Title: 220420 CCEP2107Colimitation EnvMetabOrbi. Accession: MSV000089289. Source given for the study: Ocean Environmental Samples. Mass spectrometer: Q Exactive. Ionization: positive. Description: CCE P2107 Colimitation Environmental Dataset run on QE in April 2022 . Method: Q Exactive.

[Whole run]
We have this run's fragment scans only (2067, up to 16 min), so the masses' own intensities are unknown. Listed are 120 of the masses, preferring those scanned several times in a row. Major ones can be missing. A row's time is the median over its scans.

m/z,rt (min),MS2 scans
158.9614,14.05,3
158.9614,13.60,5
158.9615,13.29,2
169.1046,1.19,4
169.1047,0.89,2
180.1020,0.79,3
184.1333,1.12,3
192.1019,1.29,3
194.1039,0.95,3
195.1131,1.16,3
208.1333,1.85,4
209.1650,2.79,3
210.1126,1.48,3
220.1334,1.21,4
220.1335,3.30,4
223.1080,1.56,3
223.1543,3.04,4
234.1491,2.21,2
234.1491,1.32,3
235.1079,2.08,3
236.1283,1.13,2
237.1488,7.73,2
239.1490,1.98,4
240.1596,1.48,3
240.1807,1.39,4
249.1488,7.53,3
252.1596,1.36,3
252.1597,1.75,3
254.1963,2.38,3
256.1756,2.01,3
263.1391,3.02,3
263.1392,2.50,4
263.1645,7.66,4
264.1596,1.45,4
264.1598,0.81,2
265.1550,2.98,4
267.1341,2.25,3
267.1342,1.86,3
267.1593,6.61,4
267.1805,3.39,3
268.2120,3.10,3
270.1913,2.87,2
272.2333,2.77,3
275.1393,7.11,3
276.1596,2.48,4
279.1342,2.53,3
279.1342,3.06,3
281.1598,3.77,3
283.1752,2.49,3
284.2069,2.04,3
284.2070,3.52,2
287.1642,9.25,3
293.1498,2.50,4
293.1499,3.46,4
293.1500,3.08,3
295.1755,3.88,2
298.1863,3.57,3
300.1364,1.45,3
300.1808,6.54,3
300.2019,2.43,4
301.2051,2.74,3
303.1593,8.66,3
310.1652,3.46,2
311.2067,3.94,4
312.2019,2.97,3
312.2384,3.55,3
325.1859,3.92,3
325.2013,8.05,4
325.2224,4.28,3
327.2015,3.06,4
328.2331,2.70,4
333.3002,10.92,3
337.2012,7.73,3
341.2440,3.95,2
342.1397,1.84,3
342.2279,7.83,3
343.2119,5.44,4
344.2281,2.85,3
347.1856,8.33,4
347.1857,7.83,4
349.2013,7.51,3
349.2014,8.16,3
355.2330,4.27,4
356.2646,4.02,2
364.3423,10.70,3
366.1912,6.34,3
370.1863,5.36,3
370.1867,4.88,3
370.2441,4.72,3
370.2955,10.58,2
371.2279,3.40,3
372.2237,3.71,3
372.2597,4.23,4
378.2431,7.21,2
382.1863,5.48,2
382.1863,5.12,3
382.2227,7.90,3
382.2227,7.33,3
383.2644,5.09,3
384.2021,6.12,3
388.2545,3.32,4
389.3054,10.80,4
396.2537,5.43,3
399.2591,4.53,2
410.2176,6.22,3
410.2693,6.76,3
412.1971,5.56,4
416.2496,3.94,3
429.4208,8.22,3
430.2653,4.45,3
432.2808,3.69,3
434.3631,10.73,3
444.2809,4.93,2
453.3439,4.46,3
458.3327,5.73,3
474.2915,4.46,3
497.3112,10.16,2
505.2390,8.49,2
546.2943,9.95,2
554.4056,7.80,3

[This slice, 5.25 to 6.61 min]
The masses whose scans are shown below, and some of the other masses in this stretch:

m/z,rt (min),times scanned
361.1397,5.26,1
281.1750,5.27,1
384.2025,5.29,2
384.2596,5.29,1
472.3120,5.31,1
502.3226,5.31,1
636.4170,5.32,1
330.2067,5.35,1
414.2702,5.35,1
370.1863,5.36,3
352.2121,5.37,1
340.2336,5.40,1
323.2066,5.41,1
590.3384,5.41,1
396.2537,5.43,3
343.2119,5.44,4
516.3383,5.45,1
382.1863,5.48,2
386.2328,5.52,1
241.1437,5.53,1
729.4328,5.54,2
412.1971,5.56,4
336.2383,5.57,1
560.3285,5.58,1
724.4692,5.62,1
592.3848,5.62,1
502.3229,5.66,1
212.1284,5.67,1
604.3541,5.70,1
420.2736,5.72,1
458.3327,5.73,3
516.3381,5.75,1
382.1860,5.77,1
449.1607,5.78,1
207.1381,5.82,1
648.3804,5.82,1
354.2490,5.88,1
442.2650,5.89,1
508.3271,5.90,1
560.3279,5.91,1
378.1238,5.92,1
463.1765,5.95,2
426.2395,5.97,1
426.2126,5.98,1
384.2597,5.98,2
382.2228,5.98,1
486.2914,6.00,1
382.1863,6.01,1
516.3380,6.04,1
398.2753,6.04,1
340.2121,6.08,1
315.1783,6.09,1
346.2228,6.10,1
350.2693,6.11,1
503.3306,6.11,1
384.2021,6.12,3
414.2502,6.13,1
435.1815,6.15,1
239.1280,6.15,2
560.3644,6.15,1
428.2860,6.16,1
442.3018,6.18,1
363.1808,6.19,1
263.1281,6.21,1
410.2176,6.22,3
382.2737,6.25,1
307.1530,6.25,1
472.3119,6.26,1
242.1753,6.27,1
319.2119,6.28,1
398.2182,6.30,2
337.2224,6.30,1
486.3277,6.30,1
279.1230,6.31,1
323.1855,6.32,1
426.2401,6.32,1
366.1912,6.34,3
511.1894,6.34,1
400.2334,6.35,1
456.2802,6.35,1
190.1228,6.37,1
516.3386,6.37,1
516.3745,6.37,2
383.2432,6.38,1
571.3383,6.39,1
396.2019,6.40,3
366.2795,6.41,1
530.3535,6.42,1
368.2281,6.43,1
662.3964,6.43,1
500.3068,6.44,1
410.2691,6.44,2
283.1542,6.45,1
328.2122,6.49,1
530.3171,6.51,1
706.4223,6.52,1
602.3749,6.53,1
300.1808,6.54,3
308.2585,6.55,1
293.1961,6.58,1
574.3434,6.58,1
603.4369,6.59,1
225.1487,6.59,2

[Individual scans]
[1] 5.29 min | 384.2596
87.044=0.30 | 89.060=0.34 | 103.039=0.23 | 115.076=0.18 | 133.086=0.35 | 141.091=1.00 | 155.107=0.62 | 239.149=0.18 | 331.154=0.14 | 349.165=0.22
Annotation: C17H38NO8+; most likely C17H34O8 as [M+NH4]+. No structure assigned. Confidence 0.95.
Annotated peaks: 239.149: C10H23O6+ (loss of C7H15NO2); 155.107: C9H15O2+; 141.091: C8H13O2+; 133.086: C6H13O3+; 115.076: C6H11O2+; 103.039: C4H7O3+; 89.060: C4H9O2+; 87.044: C4H7O2+

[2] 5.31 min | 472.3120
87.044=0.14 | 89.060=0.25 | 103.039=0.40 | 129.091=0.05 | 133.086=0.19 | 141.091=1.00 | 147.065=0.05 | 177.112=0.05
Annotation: C21H46NO10+; most likely C21H42O10 as [M+NH4]+. No structure assigned. Confidence 0.97.
Chance of each structure for C21H42O10 [M+NH4]+: C=CCOCCOCCOCCOCCOCCOCCOCCOCCOCCO (11%); other (89%)
Annotated peaks: 177.112: C8H17O4+; 147.065: C6H11O4+; 141.091: C8H13O2+; 133.086: C6H13O3+; 129.091: C7H13O2+; 103.039: C4H7O3+; 89.060: C4H9O2+; 87.044: C4H7O2+

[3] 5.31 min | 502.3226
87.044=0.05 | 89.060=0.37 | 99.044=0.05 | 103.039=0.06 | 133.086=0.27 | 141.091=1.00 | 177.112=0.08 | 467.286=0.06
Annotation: C22H48NO11+; most likely C22H44O11 as [M+NH4]+. No structure assigned. Confidence 0.98.
Annotated peaks: 467.286: C22H43O10+ (loss of H2O + NH3); 177.112: C8H17O4+; 141.091: C8H13O2+; 133.086: C6H13O3+; 103.039: C4H7O3+; 99.044: C5H7O2+; 89.060: C4H9O2+; 87.044: C4H7O2+

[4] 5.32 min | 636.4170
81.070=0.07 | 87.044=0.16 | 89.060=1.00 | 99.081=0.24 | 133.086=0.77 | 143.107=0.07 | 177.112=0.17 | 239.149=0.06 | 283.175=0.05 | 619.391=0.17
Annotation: C28H62NO14+; most likely C28H58O14 as [M+NH4]+. No structure assigned. Confidence 0.99.
Annotated peaks: 619.391: C28H59O14+ (loss of NH3); 283.175: C12H27O7+; 239.149: C10H23O6+; 177.112: C8H17O4+; 143.107: C8H15O2+; 133.086: C6H13O3+; 99.081: C6H11O+; 89.060: C4H9O2+; 87.044: C4H7O2+; 81.070: C6H9+

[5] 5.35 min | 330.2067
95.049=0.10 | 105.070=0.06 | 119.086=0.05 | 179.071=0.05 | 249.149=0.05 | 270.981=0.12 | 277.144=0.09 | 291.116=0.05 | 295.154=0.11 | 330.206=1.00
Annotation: By mass alone: 119.086 C9H11+, 105.070 C8H9+, 95.049 C6H7O+.

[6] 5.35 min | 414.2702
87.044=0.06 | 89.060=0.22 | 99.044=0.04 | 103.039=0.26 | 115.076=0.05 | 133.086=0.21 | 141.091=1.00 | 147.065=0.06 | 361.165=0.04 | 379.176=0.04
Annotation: C18H40NO9+; most likely C18H36O9 as [M+NH4]+. No structure assigned. Confidence 0.94.
Annotated peaks: 147.065: C6H11O4+; 141.091: C8H13O2+; 133.086: C6H13O3+; 115.076: C6H11O2+; 103.039: C4H7O3+; 99.044: C5H7O2+; 89.060: C4H9O2+; 87.044: C4H7O2+

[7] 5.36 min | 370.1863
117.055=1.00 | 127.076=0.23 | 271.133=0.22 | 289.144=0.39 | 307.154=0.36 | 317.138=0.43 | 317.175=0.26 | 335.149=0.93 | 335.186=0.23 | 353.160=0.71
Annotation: C18H28NO7+; most likely C18H24O7 as [M+NH4]+. No structure assigned. Confidence 0.96.
Annotated peaks: 353.160: C18H25O7+ (loss of NH3); 335.149: C18H23O6+ (loss of H2O + NH3); 317.138: C18H21O5+ (loss of 2 H2O + NH3); 307.154: C17H23O5+ (loss of CH5NO2); 289.144: C17H21O4+; 271.133: C17H19O3+; 127.076: C7H11O2+; 117.055: C5H9O3+

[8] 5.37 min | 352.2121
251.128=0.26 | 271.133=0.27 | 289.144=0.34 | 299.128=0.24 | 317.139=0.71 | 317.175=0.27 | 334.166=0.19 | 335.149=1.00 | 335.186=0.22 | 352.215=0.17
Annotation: Precursor loses NH3 to 335.186, H2O + NH3 to 317.175.

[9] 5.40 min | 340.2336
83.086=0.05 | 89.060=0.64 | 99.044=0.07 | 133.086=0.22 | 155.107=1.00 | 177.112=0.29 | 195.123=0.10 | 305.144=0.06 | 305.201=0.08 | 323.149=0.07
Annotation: C15H34NO7+; most likely C15H30O7 as [M+NH4]+. No structure assigned. Confidence 0.99.
Annotated peaks: 195.123: C8H19O5+ (loss of C7H15NO2); 177.112: C8H17O4+ (loss of C7H17NO3); 155.107: C9H15O2+; 133.086: C6H13O3+; 99.044: C5H7O2+; 89.060: C4H9O2+; 83.086: C6H11+

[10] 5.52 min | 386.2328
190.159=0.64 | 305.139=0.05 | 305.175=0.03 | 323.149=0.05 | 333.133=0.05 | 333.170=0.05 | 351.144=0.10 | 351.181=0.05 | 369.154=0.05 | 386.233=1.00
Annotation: Ranked ion formulas (unconfirmed): C23H32NO4+, score 0.71. If right, neutral C23H31NO4, [M+H]+. Under C23H32NO4+: assigned ions: 305.175 C18H25O4+, 190.159 C13H20N+.

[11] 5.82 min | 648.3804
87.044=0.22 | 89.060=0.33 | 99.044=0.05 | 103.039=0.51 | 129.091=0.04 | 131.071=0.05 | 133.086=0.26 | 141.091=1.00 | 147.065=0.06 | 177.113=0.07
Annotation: Ranked ion formulas (unconfirmed): C28H58NO15+, score 0.85. If right, neutral C28H54O15, [M+NH4]+. Under C28H58NO15+: fragments: 177.113 C8H17O4+, 147.065 C6H11O4+, 141.091 C8H13O2+, 133.086 C6H13O3+, 131.071 C6H11O3+, 129.091 C7H13O2+, 103.039 C4H7O3+, 99.044 C5H7O2+, 89.060 C4H9O2+, 87.044 C4H7O2+.

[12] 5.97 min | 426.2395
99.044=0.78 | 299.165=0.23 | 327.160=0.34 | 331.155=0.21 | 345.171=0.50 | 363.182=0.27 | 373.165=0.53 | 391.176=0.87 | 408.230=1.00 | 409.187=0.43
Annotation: By mass alone: 99.044 C5H7O2+.

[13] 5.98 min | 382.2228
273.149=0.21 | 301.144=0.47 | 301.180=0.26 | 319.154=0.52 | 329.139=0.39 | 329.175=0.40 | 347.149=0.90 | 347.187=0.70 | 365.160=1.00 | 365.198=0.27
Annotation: C20H32NO6+; most likely C20H28O6 as [M+NH4]+. No structure assigned. Confidence 0.94.
Annotated peaks: 347.187: C20H27O5+ (loss of H2O + NH3); 329.175: C20H25O4+ (loss of 2 H2O + NH3); 319.154: C18H23O5+; 301.180: C19H25O3+; 301.144: C18H21O4+; 273.149: C17H21O3+

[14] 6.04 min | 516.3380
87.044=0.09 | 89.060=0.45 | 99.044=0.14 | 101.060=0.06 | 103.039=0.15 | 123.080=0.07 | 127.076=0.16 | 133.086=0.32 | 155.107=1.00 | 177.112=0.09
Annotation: C23H50NO11+; most likely C23H46O11 as [M+NH4]+. No structure assigned. A better scan would help confirm this. Confidence 0.88.
Annotated peaks: 177.112: C8H17O4+; 155.107: C9H15O2+; 133.086: C6H13O3+; 127.076: C7H11O2+; 123.080: C8H11O+; 103.039: C4H7O3+; 101.060: C5H9O2+; 99.044: C5H7O2+; 89.060: C4H9O2+; 87.044: C4H7O2+

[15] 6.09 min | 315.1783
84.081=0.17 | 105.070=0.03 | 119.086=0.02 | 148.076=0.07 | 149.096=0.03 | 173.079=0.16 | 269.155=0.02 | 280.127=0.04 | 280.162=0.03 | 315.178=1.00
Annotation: By mass alone: 149.096 C10H13O+, 119.086 C9H11+, 105.070 C8H9+, 84.081 C5H10N+.

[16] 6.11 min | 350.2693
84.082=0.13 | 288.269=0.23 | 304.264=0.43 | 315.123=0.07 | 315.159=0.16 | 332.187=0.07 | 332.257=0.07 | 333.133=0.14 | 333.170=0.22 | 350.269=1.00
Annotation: The ion is C21H36NO3+.

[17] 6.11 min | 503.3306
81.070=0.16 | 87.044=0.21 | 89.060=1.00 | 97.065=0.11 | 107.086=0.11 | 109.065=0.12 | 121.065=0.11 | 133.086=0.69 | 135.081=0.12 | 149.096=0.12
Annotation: By mass alone: 149.096 C10H13O+, 135.081 C9H11O+, 133.086 C6H13O3+, 121.065 C8H9O+, 109.065 C7H9O+, 107.086 C8H11+, 97.065 C6H9O+, 89.060 C4H9O2+, 87.044 C4H7O2+, 81.070 C6H9+.

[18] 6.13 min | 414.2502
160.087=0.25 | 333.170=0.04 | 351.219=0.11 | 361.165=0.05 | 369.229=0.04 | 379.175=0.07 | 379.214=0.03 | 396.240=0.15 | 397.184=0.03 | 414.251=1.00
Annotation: Best ion formula, uncertain: C22H32N5O3+. Confidence 0.65.
Annotated peaks: 414.251: precursor; 396.240: C22H30N5O2+ (loss of H2O); 379.214: C22H27N4O2+ (loss of H2O + NH3); 369.229: C21H29N4O2+ (loss of CH3NO); 351.219: C21H27N4O+ (loss of CH5NO2); 160.087: C9H10N3+

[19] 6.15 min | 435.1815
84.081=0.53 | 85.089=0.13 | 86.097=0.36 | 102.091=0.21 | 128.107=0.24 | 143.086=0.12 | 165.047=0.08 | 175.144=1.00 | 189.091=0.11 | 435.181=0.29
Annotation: By mass alone: 143.086 C11H11+, 128.107 C7H14NO+, 102.091 C5H12NO+, 86.097 C5H12N+, 84.081 C5H10N+. Ranked ion formulas (unconfirmed): C27H23N4O2+, score 0.41.

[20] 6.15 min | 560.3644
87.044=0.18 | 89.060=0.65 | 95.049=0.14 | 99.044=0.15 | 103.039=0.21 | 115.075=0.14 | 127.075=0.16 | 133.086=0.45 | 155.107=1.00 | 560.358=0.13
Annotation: C25H54NO12+; most likely C25H50O12 as [M+NH4]+. No structure assigned. A better scan would help confirm this. Confidence 0.81.
Annotated peaks: 155.107: C9H15O2+; 133.086: C6H13O3+; 127.075: C7H11O2+; 115.075: C6H11O2+; 103.039: C4H7O3+; 99.044: C5H7O2+; 95.049: C6H7O+; 89.060: C4H9O2+; 87.044: C4H7O2+

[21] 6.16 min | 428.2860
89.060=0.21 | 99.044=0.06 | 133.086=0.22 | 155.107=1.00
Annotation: C19H42NO9+; most likely C19H38O9 as [M+NH4]+. No structure assigned. Confidence 0.89.
Annotated peaks: 155.107: C9H15O2+; 133.086: C6H13O3+; 99.044: C5H7O2+; 89.060: C4H9O2+

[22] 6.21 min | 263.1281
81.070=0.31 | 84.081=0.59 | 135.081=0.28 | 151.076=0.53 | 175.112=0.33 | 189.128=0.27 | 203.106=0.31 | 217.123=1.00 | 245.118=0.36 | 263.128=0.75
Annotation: Precursor loses H2O to 245.118, CH2O2 to 217.123, C2H4O2 to 203.106, C2H2O3 to 189.128. By mass alone: 135.081 C9H11O+, 84.081 C5H10N+, 81.070 C6H9+.

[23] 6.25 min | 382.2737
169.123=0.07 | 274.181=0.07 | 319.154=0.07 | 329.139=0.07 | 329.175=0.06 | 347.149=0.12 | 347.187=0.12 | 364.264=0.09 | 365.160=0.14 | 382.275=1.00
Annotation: Precursor loses H2O to 364.264. By mass alone: 169.123 C10H17O2+.

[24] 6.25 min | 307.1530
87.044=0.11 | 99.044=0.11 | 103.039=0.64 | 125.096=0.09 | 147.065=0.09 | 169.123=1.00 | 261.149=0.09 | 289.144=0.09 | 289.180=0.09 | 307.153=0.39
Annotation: Best ion formula, uncertain: C17H23O5+. Possibly formed in the source. Confidence 0.82.
Annotated peaks: 307.153: precursor; 289.144: C17H21O4+ (loss of H2O); 261.149: C16H21O3+ (loss of CH2O2); 169.123: C10H17O2+ (loss of C7H6O3); 147.065: C6H11O4+ (loss of C11H12O); 125.096: C8H13O+ (loss of C9H10O4); 103.039: C4H7O3+; 99.044: C5H7O2+; 87.044: C4H7O2+

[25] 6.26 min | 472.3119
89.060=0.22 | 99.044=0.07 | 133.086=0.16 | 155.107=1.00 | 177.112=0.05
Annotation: C21H46NO10+; most likely C21H42O10 as [M+NH4]+. No structure assigned. Confidence 0.84.
Annotated peaks: 177.112: C8H17O4+; 155.107: C9H15O2+; 133.086: C6H13O3+; 99.044: C5H7O2+; 89.060: C4H9O2+

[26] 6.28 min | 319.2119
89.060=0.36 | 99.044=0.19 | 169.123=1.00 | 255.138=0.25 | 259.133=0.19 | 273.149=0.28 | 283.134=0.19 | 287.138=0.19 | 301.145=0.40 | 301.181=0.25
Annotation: C16H31O6+; most likely C16H30O6 as [M+H]+. No structure assigned. Confidence 0.89.
Annotated peaks: 169.123: C10H17O2+ (loss of C6H14O4); 99.044: C5H7O2+; 89.060: C4H9O2+

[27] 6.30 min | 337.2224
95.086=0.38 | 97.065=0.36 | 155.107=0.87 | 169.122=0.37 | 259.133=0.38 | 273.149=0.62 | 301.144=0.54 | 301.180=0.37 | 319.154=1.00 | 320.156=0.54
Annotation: C16H33O7+; most likely C16H32O7 as [M+H]+. No structure assigned. Confidence 0.87.
Annotated peaks: 169.122: C10H17O2+; 155.107: C9H15O2+; 97.065: C6H9O+; 95.086: C7H11+

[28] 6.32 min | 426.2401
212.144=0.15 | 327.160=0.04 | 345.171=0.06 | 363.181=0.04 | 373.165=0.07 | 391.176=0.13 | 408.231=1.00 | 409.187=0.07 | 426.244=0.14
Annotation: Precursor loses H2O to 408.231. Ranked ion formulas (unconfirmed): C22H37NO5P+, score 0.75; C27H33NNaO2+, score 0.08. If right, neutral C22H36NO5P, [M+H]+. Under C22H37NO5P+: assigned ions: 408.231 C22H35NO4P+, 212.144 C15H18N+.

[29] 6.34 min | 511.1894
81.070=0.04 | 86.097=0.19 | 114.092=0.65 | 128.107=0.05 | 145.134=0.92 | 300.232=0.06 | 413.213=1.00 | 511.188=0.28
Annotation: Precursor loses H3PO4 to 413.213. By mass alone: 145.134 C7H17N2O+, 114.092 C6H12NO+, 86.097 C5H12N+.

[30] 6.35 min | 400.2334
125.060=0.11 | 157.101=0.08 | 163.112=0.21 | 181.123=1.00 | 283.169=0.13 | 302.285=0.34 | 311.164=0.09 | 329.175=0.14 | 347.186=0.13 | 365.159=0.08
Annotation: C20H34NO7+; most likely C20H30O7 as [M+NH4]+. No structure assigned. A better scan would help confirm this. Confidence 0.88.
Annotated peaks: 347.186: C20H27O5+ (loss of 2 H2O + NH3); 329.175: C20H25O4+; 311.164: C20H23O3+; 283.169: C19H23O2+; 181.123: C11H17O2+; 163.112: C11H15O+; 157.101: C12H13+; 125.060: C7H9O2+

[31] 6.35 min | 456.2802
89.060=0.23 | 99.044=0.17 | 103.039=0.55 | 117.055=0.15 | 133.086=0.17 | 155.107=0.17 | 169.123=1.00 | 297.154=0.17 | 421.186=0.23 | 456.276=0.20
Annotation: C20H42NO10+; most likely C20H38O10 as [M+NH4]+. No structure assigned. Confidence 0.86.
Annotated peaks: 456.276: precursor; 297.154: C12H25O8+ (loss of C8H17NO2); 169.123: C10H17O2+; 155.107: C9H15O2+; 133.086: C6H13O3+; 117.055: C5H9O3+; 103.039: C4H7O3+; 99.044: C5H7O2+; 89.060: C4H9O2+

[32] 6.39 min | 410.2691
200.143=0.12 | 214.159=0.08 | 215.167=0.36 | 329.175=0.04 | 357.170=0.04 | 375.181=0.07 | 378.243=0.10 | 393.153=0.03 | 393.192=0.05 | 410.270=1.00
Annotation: [M+H]+ of C26H35NO3; a weak lead is COC(=O)C=C1CCC2C3CC=C4C=C(N5CCCC5)CCC4(C)C3C(=O)CC12C or something close to it. Confidence 0.50.
Chance of each structure for C26H35NO3 [M+H]+: COC(=O)C=C1CCC2C3CC=C4C=C(N5CCCC5)CCC4(C)C3C(=O)CC12C (16%); other (84%)
Annotated peaks: 410.270: precursor; 378.243: C25H32NO2+ (loss of CH4O); 215.167: C15H21N+•; 214.159: C15H20N+ (loss of C11H16O3); 200.143: C14H18N+

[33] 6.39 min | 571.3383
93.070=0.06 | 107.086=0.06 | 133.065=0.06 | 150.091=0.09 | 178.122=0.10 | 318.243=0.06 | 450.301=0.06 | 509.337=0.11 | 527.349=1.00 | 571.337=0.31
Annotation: C32H47N2O7+; most likely C32H46N2O7 as [M+H]+. No structure assigned. Confidence 0.89.
Annotated peaks: 571.337: precursor; 527.349: C31H47N2O5+ (loss of CO2); 509.337: C31H45N2O4+ (loss of CH2O3); 450.301: C29H40NO3+ (loss of C3H7NO4); 318.243: C20H32NO2+; 178.122: C11H16NO+; 150.091: C9H12NO+; 133.065: C9H9O+; 107.086: C8H11+; 93.070: C7H9+

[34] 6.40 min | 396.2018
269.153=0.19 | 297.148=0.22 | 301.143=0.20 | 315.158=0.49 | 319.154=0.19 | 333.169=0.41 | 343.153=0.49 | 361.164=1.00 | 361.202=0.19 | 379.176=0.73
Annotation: C20H30NO7+; most likely C20H26O7 as [M+NH4]+. No structure assigned.

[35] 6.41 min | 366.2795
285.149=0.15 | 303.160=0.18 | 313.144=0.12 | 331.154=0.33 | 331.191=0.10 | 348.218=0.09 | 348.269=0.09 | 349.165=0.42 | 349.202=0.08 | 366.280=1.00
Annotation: Precursor loses H2O to 348.269.

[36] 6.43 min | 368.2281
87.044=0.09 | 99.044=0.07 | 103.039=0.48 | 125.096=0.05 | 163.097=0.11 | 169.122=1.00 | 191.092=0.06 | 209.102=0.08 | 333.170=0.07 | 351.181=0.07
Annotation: C16H34NO8+; most likely C16H30O8 as [M+NH4]+. No structure assigned. Confidence 0.85.
Annotated peaks: 209.102: C8H17O6+ (loss of C8H17NO2); 191.092: C8H15O5+ (loss of C8H19NO3); 169.122: C10H17O2+; 163.097: C7H15O4+; 125.096: C8H13O+; 103.039: C4H7O3+; 99.044: C5H7O2+; 87.044: C4H7O2+

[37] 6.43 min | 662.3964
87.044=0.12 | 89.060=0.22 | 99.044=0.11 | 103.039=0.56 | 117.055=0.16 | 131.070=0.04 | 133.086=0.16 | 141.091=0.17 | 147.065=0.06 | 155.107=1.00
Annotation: C29H60NO15+; most likely C29H56O15 as [M+NH4]+. No structure assigned. A better scan would help confirm this. Confidence 0.91.
Chance of each structure for C29H56O15 [M+NH4]+: COC(=O)COCCOCCOCCOCCOCCOCCOCCOCCOCCOCCOCC(=O)OC(C)(C)C (16%); CC(C)(C)OC(=O)COCCOCCOCCOCCOCCOCCOCCOCCOCCOCCOCCC(=O)O (4%); C=COCCOCCOCCOCCOCCOCCOCCOCCOCCOCCOCCOCCOCC(=O)OC (3%); other (77%)
Annotated peaks: 155.107: C9H15O2+; 147.065: C6H11O4+; 141.091: C8H13O2+; 133.086: C6H13O3+; 131.070: C6H11O3+; 117.055: C5H9O3+; 103.039: C4H7O3+; 99.044: C5H7O2+; 89.060: C4H9O2+; 87.044: C4H7O2+

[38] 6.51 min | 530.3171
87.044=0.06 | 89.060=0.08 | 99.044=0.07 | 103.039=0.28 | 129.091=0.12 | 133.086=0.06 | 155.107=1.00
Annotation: C23H48NO12+; most likely C23H44O12 as [M+NH4]+. No structure assigned. Confidence 0.81.
Annotated peaks: 155.107: C9H15O2+; 133.086: C6H13O3+; 129.091: C7H13O2+; 103.039: C4H7O3+; 99.044: C5H7O2+; 89.060: C4H9O2+; 87.044: C4H7O2+

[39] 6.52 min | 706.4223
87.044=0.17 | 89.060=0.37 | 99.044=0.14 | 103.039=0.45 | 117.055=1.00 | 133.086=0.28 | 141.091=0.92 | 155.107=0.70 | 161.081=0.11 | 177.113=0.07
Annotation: By mass alone: 161.081 C7H13O4+, 155.107 C9H15O2+, 141.091 C8H13O2+, 133.086 C6H13O3+, 117.055 C5H9O3+, 103.039 C4H7O3+, 99.044 C5H7O2+, 89.060 C4H9O2+, 87.044 C4H7O2+. Ranked ion formulas (unconfirmed): C31H64NO16+, score 0.47.

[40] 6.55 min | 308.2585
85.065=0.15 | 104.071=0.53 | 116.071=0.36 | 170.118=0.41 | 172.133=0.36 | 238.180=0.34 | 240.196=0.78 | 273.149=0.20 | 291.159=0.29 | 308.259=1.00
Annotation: Best ion formula, uncertain: C19H34NO2+. Confidence 0.80.
Annotated peaks: 308.259: precursor; 240.196: C14H26NO2+ (loss of C5H8); 238.180: C14H24NO2+ (loss of C5H10); 172.133: C9H18NO2+ (loss of C10H16); 170.118: C9H16NO2+ (loss of C10H18); 116.071: C5H10NO2+ (loss of C14H24); 104.071: C4H10NO2+; 85.065: C5H9O+

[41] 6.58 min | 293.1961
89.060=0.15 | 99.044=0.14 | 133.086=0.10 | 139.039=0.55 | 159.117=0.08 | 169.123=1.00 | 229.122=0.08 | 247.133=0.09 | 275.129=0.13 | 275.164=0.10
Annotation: C14H29O6+; most likely C14H28O6 as [M+H]+. No structure assigned. Some main peaks are unassigned, so the spectrum may be mixed.

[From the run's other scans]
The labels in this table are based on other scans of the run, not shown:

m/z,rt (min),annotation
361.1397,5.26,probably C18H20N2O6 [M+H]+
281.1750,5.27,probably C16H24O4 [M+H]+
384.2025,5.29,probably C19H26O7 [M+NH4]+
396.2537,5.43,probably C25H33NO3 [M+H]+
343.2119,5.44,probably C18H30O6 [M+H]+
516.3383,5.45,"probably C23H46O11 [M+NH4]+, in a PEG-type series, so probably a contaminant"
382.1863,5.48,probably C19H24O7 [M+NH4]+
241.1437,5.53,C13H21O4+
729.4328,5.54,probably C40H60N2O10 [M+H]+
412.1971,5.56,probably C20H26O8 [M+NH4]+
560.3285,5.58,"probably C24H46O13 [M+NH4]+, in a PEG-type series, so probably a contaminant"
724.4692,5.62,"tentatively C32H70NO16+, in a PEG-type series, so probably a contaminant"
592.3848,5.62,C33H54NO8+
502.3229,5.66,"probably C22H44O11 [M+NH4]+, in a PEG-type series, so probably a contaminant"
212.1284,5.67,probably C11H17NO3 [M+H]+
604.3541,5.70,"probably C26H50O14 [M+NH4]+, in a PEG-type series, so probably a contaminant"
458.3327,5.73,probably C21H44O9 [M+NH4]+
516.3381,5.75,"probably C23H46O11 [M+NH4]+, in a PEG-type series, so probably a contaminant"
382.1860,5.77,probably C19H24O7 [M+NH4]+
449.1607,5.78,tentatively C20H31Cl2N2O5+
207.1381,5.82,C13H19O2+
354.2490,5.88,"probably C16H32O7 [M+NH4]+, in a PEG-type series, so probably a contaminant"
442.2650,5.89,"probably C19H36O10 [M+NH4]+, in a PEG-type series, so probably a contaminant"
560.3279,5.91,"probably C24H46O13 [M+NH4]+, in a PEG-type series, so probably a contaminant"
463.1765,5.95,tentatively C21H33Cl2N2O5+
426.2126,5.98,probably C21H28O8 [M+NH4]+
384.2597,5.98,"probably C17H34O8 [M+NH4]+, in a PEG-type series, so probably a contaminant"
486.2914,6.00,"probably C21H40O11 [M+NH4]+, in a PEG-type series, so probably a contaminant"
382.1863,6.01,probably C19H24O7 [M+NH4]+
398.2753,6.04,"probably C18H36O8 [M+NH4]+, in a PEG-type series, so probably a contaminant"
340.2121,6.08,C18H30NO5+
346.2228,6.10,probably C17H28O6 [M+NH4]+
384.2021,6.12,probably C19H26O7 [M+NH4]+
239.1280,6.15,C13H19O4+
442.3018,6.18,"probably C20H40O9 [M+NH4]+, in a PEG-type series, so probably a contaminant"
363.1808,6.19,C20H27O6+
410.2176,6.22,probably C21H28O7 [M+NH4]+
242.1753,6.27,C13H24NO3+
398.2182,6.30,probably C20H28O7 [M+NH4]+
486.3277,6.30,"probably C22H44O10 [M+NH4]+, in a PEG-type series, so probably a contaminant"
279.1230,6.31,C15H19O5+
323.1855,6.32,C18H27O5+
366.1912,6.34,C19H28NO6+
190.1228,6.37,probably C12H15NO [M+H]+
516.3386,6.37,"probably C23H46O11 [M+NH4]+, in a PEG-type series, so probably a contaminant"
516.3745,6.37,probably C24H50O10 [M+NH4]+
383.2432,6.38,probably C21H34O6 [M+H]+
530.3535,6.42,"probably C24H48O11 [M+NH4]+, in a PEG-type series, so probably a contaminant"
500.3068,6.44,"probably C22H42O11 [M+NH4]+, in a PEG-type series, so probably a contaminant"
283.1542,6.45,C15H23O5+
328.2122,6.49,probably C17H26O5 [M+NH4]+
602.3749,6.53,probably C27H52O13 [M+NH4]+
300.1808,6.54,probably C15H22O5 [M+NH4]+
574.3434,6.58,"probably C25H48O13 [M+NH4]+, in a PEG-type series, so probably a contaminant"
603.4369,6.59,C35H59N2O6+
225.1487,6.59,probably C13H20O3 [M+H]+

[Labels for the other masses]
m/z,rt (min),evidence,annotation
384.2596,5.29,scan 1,"probably C17H34O8 [M+NH4]+, in a PEG-type series, so probably a contaminant"
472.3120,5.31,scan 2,"probably C21H42O10 [M+NH4]+, in a PEG-type series, so probably a contaminant"
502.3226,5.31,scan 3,"probably C22H44O11 [M+NH4]+, in a PEG-type series, so probably a contaminant"
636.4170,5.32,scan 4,"probably C28H58O14 [M+NH4]+, in a PEG-type series, so probably a contaminant"
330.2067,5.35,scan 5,no label
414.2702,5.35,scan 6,"probably C18H36O9 [M+NH4]+, in a PEG-type series, so probably a contaminant"
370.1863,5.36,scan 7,probably C18H24O7 [M+NH4]+
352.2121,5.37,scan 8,no label
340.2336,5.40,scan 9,"probably C15H30O7 [M+NH4]+, in a PEG-type series, so probably a contaminant"
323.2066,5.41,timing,"probably [M+H]+ of the molecule that gives 340.2336 (C15H30O7), in a PEG-type series, so probably a contaminant"
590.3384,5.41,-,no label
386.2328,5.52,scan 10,no label
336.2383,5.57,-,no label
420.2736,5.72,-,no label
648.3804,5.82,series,"likely an ethoxylated polymer, in a series with steps of C2H4O"
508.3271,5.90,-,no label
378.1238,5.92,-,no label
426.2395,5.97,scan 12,no label
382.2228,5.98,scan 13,probably C20H28O6 [M+NH4]+
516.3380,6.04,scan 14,"probably C23H46O11 [M+NH4]+, in a PEG-type series, so probably a contaminant"
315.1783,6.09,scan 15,no label
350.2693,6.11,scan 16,probably C21H36NO3+
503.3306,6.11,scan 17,no label
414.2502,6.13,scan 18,tentatively C22H32N5O3+
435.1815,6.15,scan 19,no label
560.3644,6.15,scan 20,"probably C25H50O12 [M+NH4]+, in a PEG-type series, so probably a contaminant"
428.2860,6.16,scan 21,"probably C19H38O9 [M+NH4]+, in a PEG-type series, so probably a contaminant"
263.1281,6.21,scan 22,no label
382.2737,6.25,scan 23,no label
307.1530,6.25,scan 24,tentatively C17H23O5+
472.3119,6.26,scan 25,"probably C21H42O10 [M+NH4]+, in a PEG-type series, so probably a contaminant"
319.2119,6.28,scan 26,probably C16H30O6 [M+H]+
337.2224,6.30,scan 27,probably C16H32O7 [M+H]+
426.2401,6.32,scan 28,no label
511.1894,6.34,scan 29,no label
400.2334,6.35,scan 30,probably C20H30O7 [M+NH4]+
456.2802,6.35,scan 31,"probably C20H38O10 [M+NH4]+, in a PEG-type series, so probably a contaminant"
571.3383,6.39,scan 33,probably C32H46N2O7 [M+H]+
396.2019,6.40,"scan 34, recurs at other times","probably C20H26O7 [M+NH4]+ (perhaps background, or a peak's tail)"
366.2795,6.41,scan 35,no label
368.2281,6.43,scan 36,probably C16H30O8 [M+NH4]+
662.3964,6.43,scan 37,"probably C29H56O15 [M+NH4]+, in a PEG-type series, so probably a contaminant"
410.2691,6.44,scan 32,"tentatively COC(=O)C=C1CCC2C3CC=C4C=C(N5CCCC5)CCC4(C)C3C(=O)CC12C or an isomer, C26H35NO3 [M+H]+"
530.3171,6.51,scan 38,"probably C23H44O12 [M+NH4]+, in a PEG-type series, so probably a contaminant"
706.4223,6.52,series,"likely an ethoxylated polymer, in a series with steps of C2H4O"
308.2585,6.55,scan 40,tentatively C19H34NO2+
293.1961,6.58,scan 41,probably C14H28O6 [M+H]+ (the spectrum may be mixed)

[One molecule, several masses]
- At 5.40 min, 2 masses probably come from one molecule, C15H30O7, in a PEG-type series, so probably a contaminant: 340.2336 [M+NH4]+ and 323.2066 [M+H]+.